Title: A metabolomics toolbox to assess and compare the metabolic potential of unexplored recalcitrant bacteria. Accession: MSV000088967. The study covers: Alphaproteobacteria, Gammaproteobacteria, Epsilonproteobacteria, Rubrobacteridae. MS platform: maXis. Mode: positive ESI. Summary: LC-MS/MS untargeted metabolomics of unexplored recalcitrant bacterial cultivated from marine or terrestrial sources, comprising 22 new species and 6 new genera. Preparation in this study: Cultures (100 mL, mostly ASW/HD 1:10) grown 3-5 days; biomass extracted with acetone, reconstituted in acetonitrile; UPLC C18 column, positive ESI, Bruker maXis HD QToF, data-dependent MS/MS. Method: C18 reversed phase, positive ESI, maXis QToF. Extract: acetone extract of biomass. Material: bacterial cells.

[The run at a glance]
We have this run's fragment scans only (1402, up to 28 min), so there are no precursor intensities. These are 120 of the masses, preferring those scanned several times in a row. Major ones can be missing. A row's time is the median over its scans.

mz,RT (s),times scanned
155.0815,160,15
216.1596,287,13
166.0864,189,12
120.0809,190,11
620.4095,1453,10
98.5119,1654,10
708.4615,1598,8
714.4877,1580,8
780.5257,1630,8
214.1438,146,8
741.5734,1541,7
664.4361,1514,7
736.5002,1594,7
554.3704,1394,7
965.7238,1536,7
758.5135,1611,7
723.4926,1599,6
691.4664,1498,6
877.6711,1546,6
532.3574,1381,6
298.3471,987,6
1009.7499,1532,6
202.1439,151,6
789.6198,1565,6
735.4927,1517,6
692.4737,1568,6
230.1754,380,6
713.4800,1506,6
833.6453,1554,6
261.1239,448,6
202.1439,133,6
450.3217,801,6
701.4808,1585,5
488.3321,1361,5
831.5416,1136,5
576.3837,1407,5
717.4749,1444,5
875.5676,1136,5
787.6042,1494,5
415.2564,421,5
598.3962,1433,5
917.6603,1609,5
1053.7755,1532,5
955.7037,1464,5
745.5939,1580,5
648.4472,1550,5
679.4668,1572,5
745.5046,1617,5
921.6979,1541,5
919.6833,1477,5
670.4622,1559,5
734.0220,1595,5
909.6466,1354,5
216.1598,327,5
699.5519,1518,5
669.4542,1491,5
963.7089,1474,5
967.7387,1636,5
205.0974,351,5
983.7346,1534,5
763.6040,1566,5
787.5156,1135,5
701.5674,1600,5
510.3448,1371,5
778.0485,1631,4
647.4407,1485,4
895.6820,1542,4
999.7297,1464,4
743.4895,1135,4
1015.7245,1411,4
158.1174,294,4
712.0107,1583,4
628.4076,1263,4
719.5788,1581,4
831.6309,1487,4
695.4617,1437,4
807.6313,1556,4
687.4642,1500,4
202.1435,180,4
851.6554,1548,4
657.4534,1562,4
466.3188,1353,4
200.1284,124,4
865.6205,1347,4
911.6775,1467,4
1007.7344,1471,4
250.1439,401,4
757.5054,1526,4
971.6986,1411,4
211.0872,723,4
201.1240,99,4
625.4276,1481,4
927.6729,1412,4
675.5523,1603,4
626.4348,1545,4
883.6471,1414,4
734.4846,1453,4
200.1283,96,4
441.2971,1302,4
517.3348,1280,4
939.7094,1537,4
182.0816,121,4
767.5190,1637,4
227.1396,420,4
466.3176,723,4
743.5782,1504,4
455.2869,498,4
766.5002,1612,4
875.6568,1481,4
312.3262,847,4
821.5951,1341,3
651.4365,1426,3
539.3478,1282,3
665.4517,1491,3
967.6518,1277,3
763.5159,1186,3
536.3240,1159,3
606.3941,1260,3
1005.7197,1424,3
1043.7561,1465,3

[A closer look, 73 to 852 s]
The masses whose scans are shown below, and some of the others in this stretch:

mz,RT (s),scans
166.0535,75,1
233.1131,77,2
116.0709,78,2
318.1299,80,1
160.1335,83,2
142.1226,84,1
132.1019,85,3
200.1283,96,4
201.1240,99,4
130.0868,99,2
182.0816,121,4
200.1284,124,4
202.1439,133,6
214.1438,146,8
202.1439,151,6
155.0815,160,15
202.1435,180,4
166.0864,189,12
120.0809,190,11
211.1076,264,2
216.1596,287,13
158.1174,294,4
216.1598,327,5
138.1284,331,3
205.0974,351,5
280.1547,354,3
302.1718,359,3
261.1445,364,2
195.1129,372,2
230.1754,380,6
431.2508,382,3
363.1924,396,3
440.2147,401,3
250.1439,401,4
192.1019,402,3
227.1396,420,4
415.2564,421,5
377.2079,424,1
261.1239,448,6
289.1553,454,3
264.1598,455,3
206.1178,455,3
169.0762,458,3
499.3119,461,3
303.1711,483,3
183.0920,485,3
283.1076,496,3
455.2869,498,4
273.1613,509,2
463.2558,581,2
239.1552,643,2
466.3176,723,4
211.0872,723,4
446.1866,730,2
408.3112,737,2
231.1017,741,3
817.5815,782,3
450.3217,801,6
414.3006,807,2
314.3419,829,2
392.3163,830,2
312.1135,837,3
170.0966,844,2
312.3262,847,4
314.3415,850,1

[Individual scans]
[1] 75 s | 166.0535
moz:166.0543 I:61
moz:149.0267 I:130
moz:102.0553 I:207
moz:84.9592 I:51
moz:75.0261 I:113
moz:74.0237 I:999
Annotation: Likely Methionine sulfoxide, C[S+]([O-])CCC(N)C(=O)O (C5H11NO3S, [M+H]+). Class: Carboxylic acids and derivatives.
Ranked candidates for C5H11NO3S [M+H]+:
- Methionine sulfoxide, C[S+]([O-])CCC(N)C(=O)O: 0.85
- other: 0.15
Assigned peaks:
- 74.0237 C2H4NO2+ (C3H8OS lost)
- 102.0553 C4H8NO2+ (CH4OS lost)
- 149.0267 C5H9O3S+ (NH3 lost)
- 166.0543 C5H12NO3S+ (precursor)

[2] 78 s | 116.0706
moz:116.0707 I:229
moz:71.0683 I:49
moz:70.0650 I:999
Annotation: Proline, O=C(O)C1CCCN1; C5H9NO2, [M+H]+. No standard was run.
Ranked candidates for C5H9NO2 [M+H]+:
- Proline, O=C(O)C1CCCN1: 0.92
- other: 0.08
Assigned peaks:
- 70.0650 C4H8N+ pyrrolinium (proline/pyrrolidine immonium)
- 116.0707 C5H10NO2+ (precursor)

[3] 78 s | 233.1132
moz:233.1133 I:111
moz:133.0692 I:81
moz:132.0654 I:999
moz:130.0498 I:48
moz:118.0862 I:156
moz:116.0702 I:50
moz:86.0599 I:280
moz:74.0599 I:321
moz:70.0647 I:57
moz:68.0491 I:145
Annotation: [M+H]+ of C9H16N2O5; a weak lead is Threonylhydroxyproline, CC(O)C(N)C(=O)N1CC(O)CC1C(=O)O or something close to it.
Assigned peaks:
- 68.0491 C4H6N+
- 70.0647 C4H8N+
- 74.0599 C3H8NO+
- 86.0599 C4H8NO+
- 116.0702 C5H10NO2+
- 118.0862 C5H12NO2+
- 130.0498 C5H8NO3+
- 132.0654 C5H10NO3+
- 233.1133 C9H17N2O5+ (precursor)

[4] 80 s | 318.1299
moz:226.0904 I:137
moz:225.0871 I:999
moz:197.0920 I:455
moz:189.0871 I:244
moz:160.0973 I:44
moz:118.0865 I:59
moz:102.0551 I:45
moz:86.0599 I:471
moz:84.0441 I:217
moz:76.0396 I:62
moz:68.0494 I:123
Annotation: Likely formula C12H19N3O7 ([M+H]+, ion C12H20N3O7+).
Ranked candidates for C12H19N3O7 [M+H]+:
- NC(CCC(=O)O)C(=O)N1CCC(O)C1C(=O)NCC(=O)O (in silico): 0.07
- NC(CCC(=O)O)C(=O)N1CC(O)CC1C(=O)NCC(=O)O (in silico): 0.06
- other: 0.87
Assigned peaks:
- 68.0494 C4H6N+
- 76.0396 C2H6NO2+
- 84.0441 C4H6NO+
- 86.0599 C4H8NO+
- 102.0551 C4H8NO2+
- 118.0865 C5H12NO2+
- 160.0973 C7H14NO3+
- 189.0871 C7H13N2O4+
- 197.0920 C9H13N2O3+
- 225.0871 C10H13N2O4+ (C2H7NO3 lost)

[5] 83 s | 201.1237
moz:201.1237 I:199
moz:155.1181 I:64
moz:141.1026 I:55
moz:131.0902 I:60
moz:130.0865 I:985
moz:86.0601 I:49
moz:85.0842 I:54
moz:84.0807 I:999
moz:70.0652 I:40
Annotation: Tentative composition C9H17N2O3+. Possibly formed in the source.
Assigned peaks:
- 70.0652 C4H8N+
- 84.0807 C5H10N+
- 86.0601 C4H8NO+
- 130.0865 C6H12NO2+ (C3H5NO lost)
- 141.1026 C7H13N2O+ (C2H4O2 lost)
- 155.1181 C8H15N2O+ (CH2O2 lost)
- 201.1237 C9H17N2O3+ (precursor)

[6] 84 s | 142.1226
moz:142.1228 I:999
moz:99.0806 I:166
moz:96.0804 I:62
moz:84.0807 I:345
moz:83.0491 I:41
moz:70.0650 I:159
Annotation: The ion is C8H16NO+.
Assigned peaks:
- 70.0650 C4H8N+ (C4H8O lost)
- 83.0491 C5H7O+ (C3H9N lost)
- 84.0807 C5H10N+ (C3H6O lost)
- 96.0804 C6H10N+ (C2H6O lost)
- 99.0806 C6H11O+ (C2H5N lost)
- 142.1228 C8H16NO+ (precursor)

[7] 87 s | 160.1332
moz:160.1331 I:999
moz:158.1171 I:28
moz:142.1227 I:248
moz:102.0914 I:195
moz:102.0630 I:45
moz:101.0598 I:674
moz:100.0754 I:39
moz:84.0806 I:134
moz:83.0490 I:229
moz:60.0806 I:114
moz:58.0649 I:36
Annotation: The ion is C8H18NO2+.
Assigned peaks:
- 58.0649 C3H8N+
- 60.0806 C3H10N+
- 83.0490 C5H7O+
- 84.0806 C5H10N+ (C3H8O2 lost)
- 100.0754 C5H10NO+ (C3H8O lost)
- 101.0598 C5H9O2+ (C3H9N lost)
- 102.0914 C5H12NO+ (C3H6O lost)
- 142.1227 C8H16NO+ (H2O lost)
- 160.1331 C8H18NO2+ (precursor)

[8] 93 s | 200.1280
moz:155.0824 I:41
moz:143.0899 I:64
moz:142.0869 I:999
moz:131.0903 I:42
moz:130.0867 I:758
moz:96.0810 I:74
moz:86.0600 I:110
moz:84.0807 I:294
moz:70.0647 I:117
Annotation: Likely formula C10H17NO3 ([M+H]+, ion C10H18NO3+).
Ranked candidates for C10H17NO3 [M+H]+:
- CC(=O)CC(C)N1CCCC1C(=O)O: 0.18
- other: 0.82
Assigned peaks:
- 70.0647 C4H8N+
- 84.0807 C5H10N+
- 86.0600 C4H8NO+
- 96.0810 C6H10N+
- 130.0867 C6H12NO2+ (C4H6O lost)
- 142.0869 C7H12NO2+ (C3H6O lost)

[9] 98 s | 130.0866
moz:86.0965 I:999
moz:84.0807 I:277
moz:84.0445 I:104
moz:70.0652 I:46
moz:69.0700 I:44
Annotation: Likely formula C6H11NO2 ([M+H]+, ion C6H12NO2+).
Assigned peaks:
- 69.0700 C5H9+ (CH3NO2 lost)
- 70.0652 C4H8N+ (C2H4O2 lost)
- 84.0445 C4H6NO+ (C2H6O lost)
- 84.0807 C5H10N+ (CH2O2 lost)
- 86.0965 C5H12N+ (CO2 lost)

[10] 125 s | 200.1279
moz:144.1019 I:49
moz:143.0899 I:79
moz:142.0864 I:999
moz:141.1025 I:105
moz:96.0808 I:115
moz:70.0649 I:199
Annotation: [M+H]+ of C10H17NO3; best candidate, uncertain: CC(=O)CC(C)N1CCCC1C(=O)O.
Ranked candidates for C10H17NO3 [M+H]+:
- CC(=O)CC(C)N1CCCC1C(=O)O: 0.67
- CC(=O)CC1CCCC(C(=O)O)N1C (in silico): 0.03
- other: 0.30
Assigned peaks:
- 70.0649 C4H8N+
- 96.0808 C6H10N+
- 142.0864 C7H12NO2+ (C3H6O lost)
- 144.1019 C7H14NO2+ (C3H4O lost)

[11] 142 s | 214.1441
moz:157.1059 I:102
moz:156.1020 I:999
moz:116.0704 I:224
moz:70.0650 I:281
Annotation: Likely formula C11H19NO3 ([M+H]+, ion C11H20NO3+).
Ranked candidates for C11H19NO3 [M+H]+:
- CC(=O)CC(C)(C)N1CCCC1C(=O)O (in silico): 0.16
- 2-[2-(2-oxopropyl)pyrrolidin-1-yl]butanoic acid, CCC(C(=O)O)N1CCCC1CC(C)=O: 0.05
- CCC(CC(C)=O)N1CCCC1C(=O)O (in silico): 0.03
- other: 0.76
Assigned peaks:
- 70.0650 C4H8N+
- 116.0704 C5H10NO2+ (C6H10O lost)
- 156.1020 C8H14NO2+ (C3H6O lost)

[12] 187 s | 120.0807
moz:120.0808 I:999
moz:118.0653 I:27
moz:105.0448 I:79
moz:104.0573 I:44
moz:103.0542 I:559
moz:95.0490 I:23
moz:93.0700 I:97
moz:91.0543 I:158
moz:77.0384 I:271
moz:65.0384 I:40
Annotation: The ion is C8H10N+.
Assigned peaks:
- 65.0384 C5H5+ (C3H5N lost)
- 77.0384 C6H5+ (C2H5N lost)
- 91.0543 C7H7+ (CH3N lost)
- 93.0700 C7H9+ (HCN lost)
- 103.0542 C8H7+ (NH3 lost)
- 120.0808 C8H10N+ (precursor)

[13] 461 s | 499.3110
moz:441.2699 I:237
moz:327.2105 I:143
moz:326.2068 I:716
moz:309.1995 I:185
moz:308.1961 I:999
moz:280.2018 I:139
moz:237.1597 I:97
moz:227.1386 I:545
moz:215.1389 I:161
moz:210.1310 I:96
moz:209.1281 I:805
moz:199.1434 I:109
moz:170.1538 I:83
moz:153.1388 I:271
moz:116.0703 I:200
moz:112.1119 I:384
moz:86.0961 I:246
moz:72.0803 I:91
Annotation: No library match. No formula scored well. Fragments with one fitting formula: 153.1388 C9H17N2+, 116.0703 C5H10NO2+, 112.1119 C7H14N+, 86.0961 C5H12N+, 72.0803 C4H10N+. Often a marker: 86.0961 (leucine or isoleucine immonium); isomers are possible.

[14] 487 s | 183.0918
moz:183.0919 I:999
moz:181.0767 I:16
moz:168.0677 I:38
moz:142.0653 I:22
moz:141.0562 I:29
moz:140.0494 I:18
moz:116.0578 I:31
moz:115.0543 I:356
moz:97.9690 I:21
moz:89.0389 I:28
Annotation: Likely Harman, Cc1nccc2c1[nH]c1ccccc12 (C12H10N2, [M+H]+).
Ranked candidates for C12H10N2 [M+H]+:
- Harman, Cc1nccc2c1[nH]c1ccccc12: 0.80
- other: 0.20
Assigned peaks:
- 89.0389 C7H5+ (C5H6N2 lost)
- 115.0543 C9H7+ (C3H4N2 lost)
- 140.0494 C10H6N+ (C2H5N lost)
- 142.0653 C10H8N+ (C2H3N lost)
- 168.0677 C11H8N2+•
- 183.0919 C12H11N2+ (precursor)

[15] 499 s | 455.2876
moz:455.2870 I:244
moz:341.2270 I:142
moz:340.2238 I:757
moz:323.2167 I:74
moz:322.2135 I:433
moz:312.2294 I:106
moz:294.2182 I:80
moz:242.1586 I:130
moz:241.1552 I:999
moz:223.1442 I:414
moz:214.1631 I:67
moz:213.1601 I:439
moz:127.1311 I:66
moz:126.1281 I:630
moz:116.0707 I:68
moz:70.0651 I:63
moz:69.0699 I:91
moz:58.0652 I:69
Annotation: Likely formula C22H38N4O6 ([M+H]+, ion C22H39N4O6+). This scan alone may not settle the call.
Assigned peaks:
- 58.0652 C3H8N+
- 69.0699 C5H9+
- 70.0651 C4H8N+
- 116.0707 C5H10NO2+
- 126.1281 C8H16N+
- 213.1601 C11H21N2O2+
- 223.1442 C12H19N2O2+
- 241.1552 C12H21N2O3+
- 294.2182 C16H28N3O2+
- 312.2294 C16H30N3O3+
- 322.2135 C17H28N3O3+
- 340.2238 C17H30N3O4+
- 455.2870 C22H39N4O6+ (precursor)

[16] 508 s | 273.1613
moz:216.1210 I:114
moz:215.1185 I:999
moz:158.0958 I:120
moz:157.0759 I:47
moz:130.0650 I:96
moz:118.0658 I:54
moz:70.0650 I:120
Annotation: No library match. Tentative formulas, best first: C16H21N2O2+ 0.32. Fragments with one fitting formula: 130.0650 C9H8N+, 118.0658 C8H8N+, 70.0650 C4H8N+.

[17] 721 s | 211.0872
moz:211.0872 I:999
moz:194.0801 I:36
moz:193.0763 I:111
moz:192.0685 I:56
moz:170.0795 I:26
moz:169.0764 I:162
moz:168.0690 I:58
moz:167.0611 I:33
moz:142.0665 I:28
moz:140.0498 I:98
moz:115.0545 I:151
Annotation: [M+H]+ of C13H10N2O; a weak lead is 1-acetyl beta carboline, CC(=O)c1nccc2c1[nH]c1ccccc12 or something close to it.
Ranked candidates for C13H10N2O [M+H]+:
- 1-acetyl beta carboline, CC(=O)c1nccc2c1[nH]c1ccccc12: 0.48
- 1-(1H-perimidin-2-yl)ethanone, CC(=O)C1=Nc2cccc3cccc(c23)N1: 0.06
- 1-(9H-pyrido[3,4-b]indol-4-yl)ethanone, CC(=O)c1cncc2[nH]c3ccccc3c12: 0.03
- other: 0.43
Assigned peaks:
- 115.0545 C9H7+ (C4H4N2O lost)
- 140.0498 C10H6N+ (C3H5NO lost)
- 167.0611 C11H7N2+ (C2H4O lost)
- 168.0690 C11H8N2+•
- 169.0764 C11H9N2+ (C2H2O lost)
- 192.0685 C13H8N2+•
- 193.0763 C13H9N2+ (H2O lost)
- 211.0872 C13H11N2O+ (precursor)

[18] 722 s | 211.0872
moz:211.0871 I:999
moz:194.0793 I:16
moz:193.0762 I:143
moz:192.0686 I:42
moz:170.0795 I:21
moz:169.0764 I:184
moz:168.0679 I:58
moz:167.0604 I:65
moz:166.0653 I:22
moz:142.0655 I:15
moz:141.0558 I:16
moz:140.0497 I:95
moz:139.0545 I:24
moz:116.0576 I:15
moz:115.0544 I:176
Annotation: [M+H]+ of C13H10N2O; a weak lead is 1-acetyl beta carboline, CC(=O)c1nccc2c1[nH]c1ccccc12 or something close to it.
Ranked candidates for C13H10N2O [M+H]+:
- 1-acetyl beta carboline, CC(=O)c1nccc2c1[nH]c1ccccc12: 0.48
- 1-(1H-perimidin-2-yl)ethanone, CC(=O)C1=Nc2cccc3cccc(c23)N1: 0.06
- 1-(9H-pyrido[3,4-b]indol-4-yl)ethanone, CC(=O)c1cncc2[nH]c3ccccc3c12: 0.03
- other: 0.43
Assigned peaks:
- 115.0544 C9H7+ (C4H4N2O lost)
- 139.0545 C11H7+ (C2H4N2O lost)
- 140.0497 C10H6N+ (C3H5NO lost)
- 142.0655 C10H8N+ (C3H3NO lost)
- 166.0653 C12H8N+ (CH3NO lost)
- 167.0604 C11H7N2+ (C2H4O lost)
- 168.0679 C11H8N2+•
- 169.0764 C11H9N2+ (C2H2O lost)
- 192.0686 C13H8N2+•
- 193.0762 C13H9N2+ (H2O lost)
- 211.0871 C13H11N2O+ (precursor)

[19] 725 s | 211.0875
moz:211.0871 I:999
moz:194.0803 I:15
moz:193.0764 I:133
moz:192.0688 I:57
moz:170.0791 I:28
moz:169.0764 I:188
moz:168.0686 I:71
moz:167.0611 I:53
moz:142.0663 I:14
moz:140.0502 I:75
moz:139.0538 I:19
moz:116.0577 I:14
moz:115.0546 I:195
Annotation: [M+H]+ of C13H10N2O; a weak lead is 1-acetyl beta carboline, CC(=O)c1nccc2c1[nH]c1ccccc12 or something close to it.
Ranked candidates for C13H10N2O [M+H]+:
- 1-acetyl beta carboline, CC(=O)c1nccc2c1[nH]c1ccccc12: 0.48
- 1-(1H-perimidin-2-yl)ethanone, CC(=O)C1=Nc2cccc3cccc(c23)N1: 0.06
- 1-(9H-pyrido[3,4-b]indol-4-yl)ethanone, CC(=O)c1cncc2[nH]c3ccccc3c12: 0.03
- other: 0.43
Assigned peaks:
- 115.0546 C9H7+ (C4H4N2O lost)
- 139.0538 C11H7+ (C2H4N2O lost)
- 140.0502 C10H6N+ (C3H5NO lost)
- 142.0663 C10H8N+ (C3H3NO lost)
- 167.0611 C11H7N2+ (C2H4O lost)
- 168.0686 C11H8N2+•
- 169.0764 C11H9N2+ (C2H2O lost)
- 192.0688 C13H8N2+•
- 193.0764 C13H9N2+ (H2O lost)
- 211.0871 C13H11N2O+ (precursor)

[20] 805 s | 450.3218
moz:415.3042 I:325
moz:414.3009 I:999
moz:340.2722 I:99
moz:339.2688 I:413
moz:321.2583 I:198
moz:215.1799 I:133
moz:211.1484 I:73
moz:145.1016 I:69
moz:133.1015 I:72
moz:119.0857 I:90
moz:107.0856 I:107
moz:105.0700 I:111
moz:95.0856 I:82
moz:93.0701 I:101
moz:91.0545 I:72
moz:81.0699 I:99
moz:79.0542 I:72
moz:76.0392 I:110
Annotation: Glycoursodeoxycholic acid, CC(CCC(=O)NCC(=O)O)C1CCC2C3C(O)CC4CC(O)CCC4(C)C3CCC12C or a close isomer (C26H43NO5, [M+H]+). This scan alone may not settle the call.
Ranked candidates for C26H43NO5 [M+H]+:
- Glycoursodeoxycholic acid, CC(CCC(=O)NCC(=O)O)C1CCC2C3C(O)CC4CC(O)CCC4(C)C3CCC12C: 0.25
- Glycohyodeoxycholic acid, CC(CCC(=O)NCC(=O)O)C1CCC2C3CC(O)C4CC(O)CCC4(C)C3CCC12C: 0.13
- glycodeoxycholic acid, CC(CCC(=O)NCC(=O)O)C1CCC2C3CCC4CC(O)CCC4(C)C3CC(O)C12C: 0.11
- other: 0.51
Assigned peaks:
- 76.0392 C2H6NO2+
- 79.0542 C6H7+
- 81.0699 C6H9+
- 91.0545 C7H7+
- 93.0701 C7H9+
- 95.0856 C7H11+
- 105.0700 C8H9+
- 107.0856 C8H11+
- 119.0857 C9H11+
- 133.1015 C10H13+
- 145.1016 C11H13+
- 211.1484 C16H19+
- 215.1799 C16H23+
- 321.2583 C24H33+
- 339.2688 C24H35O+
- 414.3009 C26H40NO3+ (2 H2O lost)

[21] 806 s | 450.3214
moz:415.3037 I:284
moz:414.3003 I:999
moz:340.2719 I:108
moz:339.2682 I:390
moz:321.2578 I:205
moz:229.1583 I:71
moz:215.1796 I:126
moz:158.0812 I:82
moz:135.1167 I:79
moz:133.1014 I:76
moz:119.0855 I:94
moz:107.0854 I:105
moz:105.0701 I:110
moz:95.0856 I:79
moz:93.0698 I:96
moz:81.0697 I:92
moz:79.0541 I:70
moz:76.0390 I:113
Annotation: Glycoursodeoxycholic acid, CC(CCC(=O)NCC(=O)O)C1CCC2C3C(O)CC4CC(O)CCC4(C)C3CCC12C or a close isomer (C26H43NO5, [M+H]+). This scan alone may not settle the call.
Ranked candidates for C26H43NO5 [M+H]+:
- Glycoursodeoxycholic acid, CC(CCC(=O)NCC(=O)O)C1CCC2C3C(O)CC4CC(O)CCC4(C)C3CCC12C: 0.25
- Glycohyodeoxycholic acid, CC(CCC(=O)NCC(=O)O)C1CCC2C3CC(O)C4CC(O)CCC4(C)C3CCC12C: 0.13
- glycodeoxycholic acid, CC(CCC(=O)NCC(=O)O)C1CCC2C3CCC4CC(O)CCC4(C)C3CC(O)C12C: 0.11
- other: 0.51
Assigned peaks:
- 76.0390 C2H6NO2+
- 79.0541 C6H7+
- 81.0697 C6H9+
- 93.0698 C7H9+
- 95.0856 C7H11+
- 105.0701 C8H9+
- 107.0854 C8H11+
- 119.0855 C9H11+
- 133.1014 C10H13+
- 135.1167 C10H15+
- 158.0812 C7H12NO3+
- 215.1796 C16H23+
- 229.1583 C16H21O+
- 321.2578 C24H33+
- 339.2682 C24H35O+
- 414.3003 C26H40NO3+ (2 H2O lost)

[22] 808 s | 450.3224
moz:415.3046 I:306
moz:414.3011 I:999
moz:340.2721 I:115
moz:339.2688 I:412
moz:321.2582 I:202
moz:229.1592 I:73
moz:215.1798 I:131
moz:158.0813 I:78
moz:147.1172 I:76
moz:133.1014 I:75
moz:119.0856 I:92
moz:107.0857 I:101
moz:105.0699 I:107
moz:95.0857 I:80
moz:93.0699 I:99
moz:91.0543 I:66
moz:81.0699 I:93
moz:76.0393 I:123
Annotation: [M+H]+ of C26H43NO5; probably Glycoursodeoxycholic acid, CC(CCC(=O)NCC(=O)O)C1CCC2C3C(O)CC4CC(O)CCC4(C)C3CCC12C or a near isomer. Class: Steroids and steroid derivatives. This scan alone may not settle the call.
Ranked candidates for C26H43NO5 [M+H]+:
- Glycoursodeoxycholic acid, CC(CCC(=O)NCC(=O)O)C1CCC2C3C(O)CC4CC(O)CCC4(C)C3CCC12C: 0.22
- Glycohyodeoxycholic acid, CC(CCC(=O)NCC(=O)O)C1CCC2C3CC(O)C4CC(O)CCC4(C)C3CCC12C: 0.11
- glycodeoxycholic acid, CC(CCC(=O)NCC(=O)O)C1CCC2C3CCC4CC(O)CCC4(C)C3CC(O)C12C: 0.10
- other: 0.57
Assigned peaks:
- 76.0393 C2H6NO2+
- 81.0699 C6H9+
- 91.0543 C7H7+
- 93.0699 C7H9+
- 95.0857 C7H11+
- 105.0699 C8H9+
- 107.0857 C8H11+
- 119.0856 C9H11+
- 133.1014 C10H13+
- 147.1172 C11H15+
- 158.0813 C7H12NO3+
- 215.1798 C16H23+
- 229.1592 C16H21O+
- 321.2582 C24H33+
- 339.2688 C24H35O+
- 414.3011 C26H40NO3+ (2 H2O lost)

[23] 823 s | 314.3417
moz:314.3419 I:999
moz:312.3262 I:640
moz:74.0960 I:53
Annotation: The ion is C20H44NO+.

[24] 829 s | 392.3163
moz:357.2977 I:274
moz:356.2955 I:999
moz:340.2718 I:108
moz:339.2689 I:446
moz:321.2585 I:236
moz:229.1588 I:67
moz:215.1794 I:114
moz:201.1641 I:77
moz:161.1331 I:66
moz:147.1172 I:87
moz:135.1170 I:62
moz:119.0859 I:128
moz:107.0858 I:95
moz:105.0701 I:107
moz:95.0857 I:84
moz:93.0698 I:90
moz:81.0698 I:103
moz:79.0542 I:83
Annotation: [M+H]+ of C24H41NO3; a weak lead is CC(CCC(N)=O)C1CCC2C3CCC4CC(O)CCC4(C)C3CC(O)C12C or something close to it.
Ranked candidates for C24H41NO3 [M+H]+:
- CC(CCC(N)=O)C1CCC2C3CCC4CC(O)CCC4(C)C3CC(O)C12C: 0.38
- CC(CCC(N)=O)C1CCC2C3C(O)CC4CC(O)CCC4(C)C3CCC12C: 0.11
- other: 0.51
Assigned peaks:
- 79.0542 C6H7+
- 81.0698 C6H9+
- 93.0698 C7H9+
- 95.0857 C7H11+
- 105.0701 C8H9+
- 107.0858 C8H11+
- 119.0859 C9H11+
- 135.1170 C10H15+
- 147.1172 C11H15+
- 161.1331 C12H17+
- 201.1641 C15H21+
- 215.1794 C16H23+
- 321.2585 C24H33+
- 339.2689 C24H35O+ (2 H2O + NH3 lost)
- 356.2955 C24H38NO+ (2 H2O lost)

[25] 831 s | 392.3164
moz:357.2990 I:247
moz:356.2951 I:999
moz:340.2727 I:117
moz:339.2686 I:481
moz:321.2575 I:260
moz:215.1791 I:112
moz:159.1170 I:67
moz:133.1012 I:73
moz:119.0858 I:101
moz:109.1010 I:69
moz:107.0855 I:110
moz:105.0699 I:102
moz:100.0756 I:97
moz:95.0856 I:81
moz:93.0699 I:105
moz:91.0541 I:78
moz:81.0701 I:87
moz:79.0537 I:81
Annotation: [M+H]+ of C24H41NO3; a weak lead is CC(CCC(N)=O)C1CCC2C3CCC4CC(O)CCC4(C)C3CC(O)C12C or something close to it.
Ranked candidates for C24H41NO3 [M+H]+:
- CC(CCC(N)=O)C1CCC2C3CCC4CC(O)CCC4(C)C3CC(O)C12C: 0.38
- CC(CCC(N)=O)C1CCC2C3C(O)CC4CC(O)CCC4(C)C3CCC12C: 0.11
- other: 0.51
Assigned peaks:
- 79.0537 C6H7+
- 81.0701 C6H9+
- 91.0541 C7H7+
- 93.0699 C7H9+
- 95.0856 C7H11+
- 100.0756 C5H10NO+
- 105.0699 C8H9+
- 107.0855 C8H11+
- 109.1010 C8H13+
- 119.0858 C9H11+
- 133.1012 C10H13+
- 159.1170 C12H15+
- 215.1791 C16H23+
- 321.2575 C24H33+
- 339.2686 C24H35O+ (2 H2O + NH3 lost)
- 356.2951 C24H38NO+ (2 H2O lost)

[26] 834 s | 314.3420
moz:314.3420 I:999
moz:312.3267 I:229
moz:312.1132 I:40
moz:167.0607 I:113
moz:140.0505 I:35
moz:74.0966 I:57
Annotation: The ion is C20H44NO+.

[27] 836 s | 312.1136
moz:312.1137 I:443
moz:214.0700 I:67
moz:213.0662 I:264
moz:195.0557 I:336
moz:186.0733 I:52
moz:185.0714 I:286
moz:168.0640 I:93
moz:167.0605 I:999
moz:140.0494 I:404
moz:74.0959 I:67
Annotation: Likely formula C20H13N3O ([M+H]+, ion C20H14N3O+).
Ranked candidates for C20H13N3O [M+H]+:
- (1H-Indol-3-yl)(9H-pyrido[3,4-b]indol-1-yl)methanone, O=C(c1c[nH]c2ccccc12)c1nccc2c1[nH]c1ccccc12: 0.50
- Marinoquinoline F, O=C(c1c[nH]c2ccccc12)c1nc2ccccc2c2cc[nH]c12: 0.12
- other: 0.38
Assigned peaks:
- 140.0494 C10H6N+
- 167.0605 C11H7N2+
- 185.0714 C11H9N2O+
- 195.0557 C12H7N2O+
- 312.1137 C20H14N3O+ (precursor)

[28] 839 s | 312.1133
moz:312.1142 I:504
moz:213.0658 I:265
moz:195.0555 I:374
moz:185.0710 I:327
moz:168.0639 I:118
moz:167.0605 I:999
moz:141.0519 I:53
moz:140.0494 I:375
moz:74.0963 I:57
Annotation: Likely formula C20H13N3O ([M+H]+, ion C20H14N3O+).
Ranked candidates for C20H13N3O [M+H]+:
- (1H-Indol-3-yl)(9H-pyrido[3,4-b]indol-1-yl)methanone, O=C(c1c[nH]c2ccccc12)c1nccc2c1[nH]c1ccccc12: 0.50
- Marinoquinoline F, O=C(c1c[nH]c2ccccc12)c1nc2ccccc2c2cc[nH]c12: 0.12
- other: 0.38
Assigned peaks:
- 140.0494 C10H6N+
- 167.0605 C11H7N2+
- 185.0710 C11H9N2O+
- 195.0555 C12H7N2O+
- 312.1142 C20H14N3O+ (precursor)

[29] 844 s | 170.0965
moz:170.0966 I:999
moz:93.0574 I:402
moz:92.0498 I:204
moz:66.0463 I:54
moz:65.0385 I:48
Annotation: The ion is C12H12N+.
Assigned peaks:
- 65.0385 C5H5+
- 92.0498 C6H6N+ (C6H6 lost)
- 93.0574 C6H7N+•
- 170.0966 C12H12N+ (precursor)

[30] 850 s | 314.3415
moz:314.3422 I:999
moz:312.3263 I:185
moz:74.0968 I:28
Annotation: The ion is C20H44NO+.

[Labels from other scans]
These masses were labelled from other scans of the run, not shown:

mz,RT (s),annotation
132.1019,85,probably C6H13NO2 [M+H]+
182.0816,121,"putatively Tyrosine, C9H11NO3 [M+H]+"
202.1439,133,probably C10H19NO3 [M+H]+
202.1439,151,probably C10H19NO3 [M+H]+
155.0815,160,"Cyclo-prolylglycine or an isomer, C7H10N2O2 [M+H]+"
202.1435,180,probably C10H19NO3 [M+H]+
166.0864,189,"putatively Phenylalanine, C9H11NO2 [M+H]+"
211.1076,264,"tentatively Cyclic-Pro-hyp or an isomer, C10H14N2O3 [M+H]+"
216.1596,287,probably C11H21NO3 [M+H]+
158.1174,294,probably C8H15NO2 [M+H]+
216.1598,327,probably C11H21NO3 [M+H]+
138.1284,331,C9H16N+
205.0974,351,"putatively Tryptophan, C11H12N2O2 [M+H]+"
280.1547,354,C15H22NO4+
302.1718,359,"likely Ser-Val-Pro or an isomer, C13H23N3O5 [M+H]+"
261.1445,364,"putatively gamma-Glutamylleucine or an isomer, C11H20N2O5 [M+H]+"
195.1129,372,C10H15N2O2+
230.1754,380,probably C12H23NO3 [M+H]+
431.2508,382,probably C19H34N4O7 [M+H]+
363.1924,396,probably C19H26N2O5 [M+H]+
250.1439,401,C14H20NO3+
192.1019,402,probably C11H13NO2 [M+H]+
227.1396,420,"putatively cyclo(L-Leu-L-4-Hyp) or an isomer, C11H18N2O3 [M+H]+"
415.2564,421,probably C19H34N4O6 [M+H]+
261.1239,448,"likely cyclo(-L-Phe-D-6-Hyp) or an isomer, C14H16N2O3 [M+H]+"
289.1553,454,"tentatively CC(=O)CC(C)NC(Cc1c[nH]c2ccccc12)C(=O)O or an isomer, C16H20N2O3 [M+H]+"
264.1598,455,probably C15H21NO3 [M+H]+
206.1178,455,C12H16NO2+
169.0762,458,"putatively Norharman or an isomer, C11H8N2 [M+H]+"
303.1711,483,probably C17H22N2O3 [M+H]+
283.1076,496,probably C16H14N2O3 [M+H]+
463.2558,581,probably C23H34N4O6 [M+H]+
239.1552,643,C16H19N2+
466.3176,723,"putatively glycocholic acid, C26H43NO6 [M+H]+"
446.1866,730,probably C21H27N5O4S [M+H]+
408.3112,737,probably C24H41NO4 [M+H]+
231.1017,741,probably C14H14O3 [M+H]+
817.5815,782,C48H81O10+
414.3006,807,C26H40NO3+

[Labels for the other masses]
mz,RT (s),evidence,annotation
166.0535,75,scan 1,"likely Methionine sulfoxide, C5H11NO3S [M+H]+"
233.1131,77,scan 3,"tentatively Threonylhydroxyproline or an isomer, C9H16N2O5 [M+H]+"
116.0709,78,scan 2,"Proline, C5H9NO2 [M+H]+"
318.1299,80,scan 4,probably C12H19N3O7 [M+H]+
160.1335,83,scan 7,C8H18NO2+
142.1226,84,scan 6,C8H16NO+
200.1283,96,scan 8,probably C10H17NO3 [M+H]+
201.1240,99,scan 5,tentatively C9H17N2O3+
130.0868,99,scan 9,probably C6H11NO2 [M+H]+
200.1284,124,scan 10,"tentatively CC(=O)CC(C)N1CCCC1C(=O)O, C10H17NO3 [M+H]+"
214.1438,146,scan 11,probably C11H19NO3 [M+H]+
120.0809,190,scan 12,C8H10N+
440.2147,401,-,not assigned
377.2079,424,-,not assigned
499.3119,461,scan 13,not assigned
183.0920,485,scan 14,"likely Harman, C12H10N2 [M+H]+"
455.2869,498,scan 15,probably C22H38N4O6 [M+H]+
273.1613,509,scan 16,not assigned
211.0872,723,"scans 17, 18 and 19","tentatively 1-acetyl beta carboline or an isomer, C13H10N2O [M+H]+"
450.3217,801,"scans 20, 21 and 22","likely Glycoursodeoxycholic acid or an isomer, C26H43NO5 [M+H]+"
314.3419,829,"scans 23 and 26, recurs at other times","probably C20H44NO+ (perhaps background, or a peak's tail)"
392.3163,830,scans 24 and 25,"tentatively CC(CCC(N)=O)C1CCC2C3CCC4CC(O)CCC4(C)C3CC(O)C12C or an isomer, C24H41NO3 [M+H]+"
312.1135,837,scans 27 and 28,probably C20H13N3O [M+H]+
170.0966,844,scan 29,C12H12N+
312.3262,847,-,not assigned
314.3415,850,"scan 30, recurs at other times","probably C20H44NO+ (perhaps background, or a peak's tail)"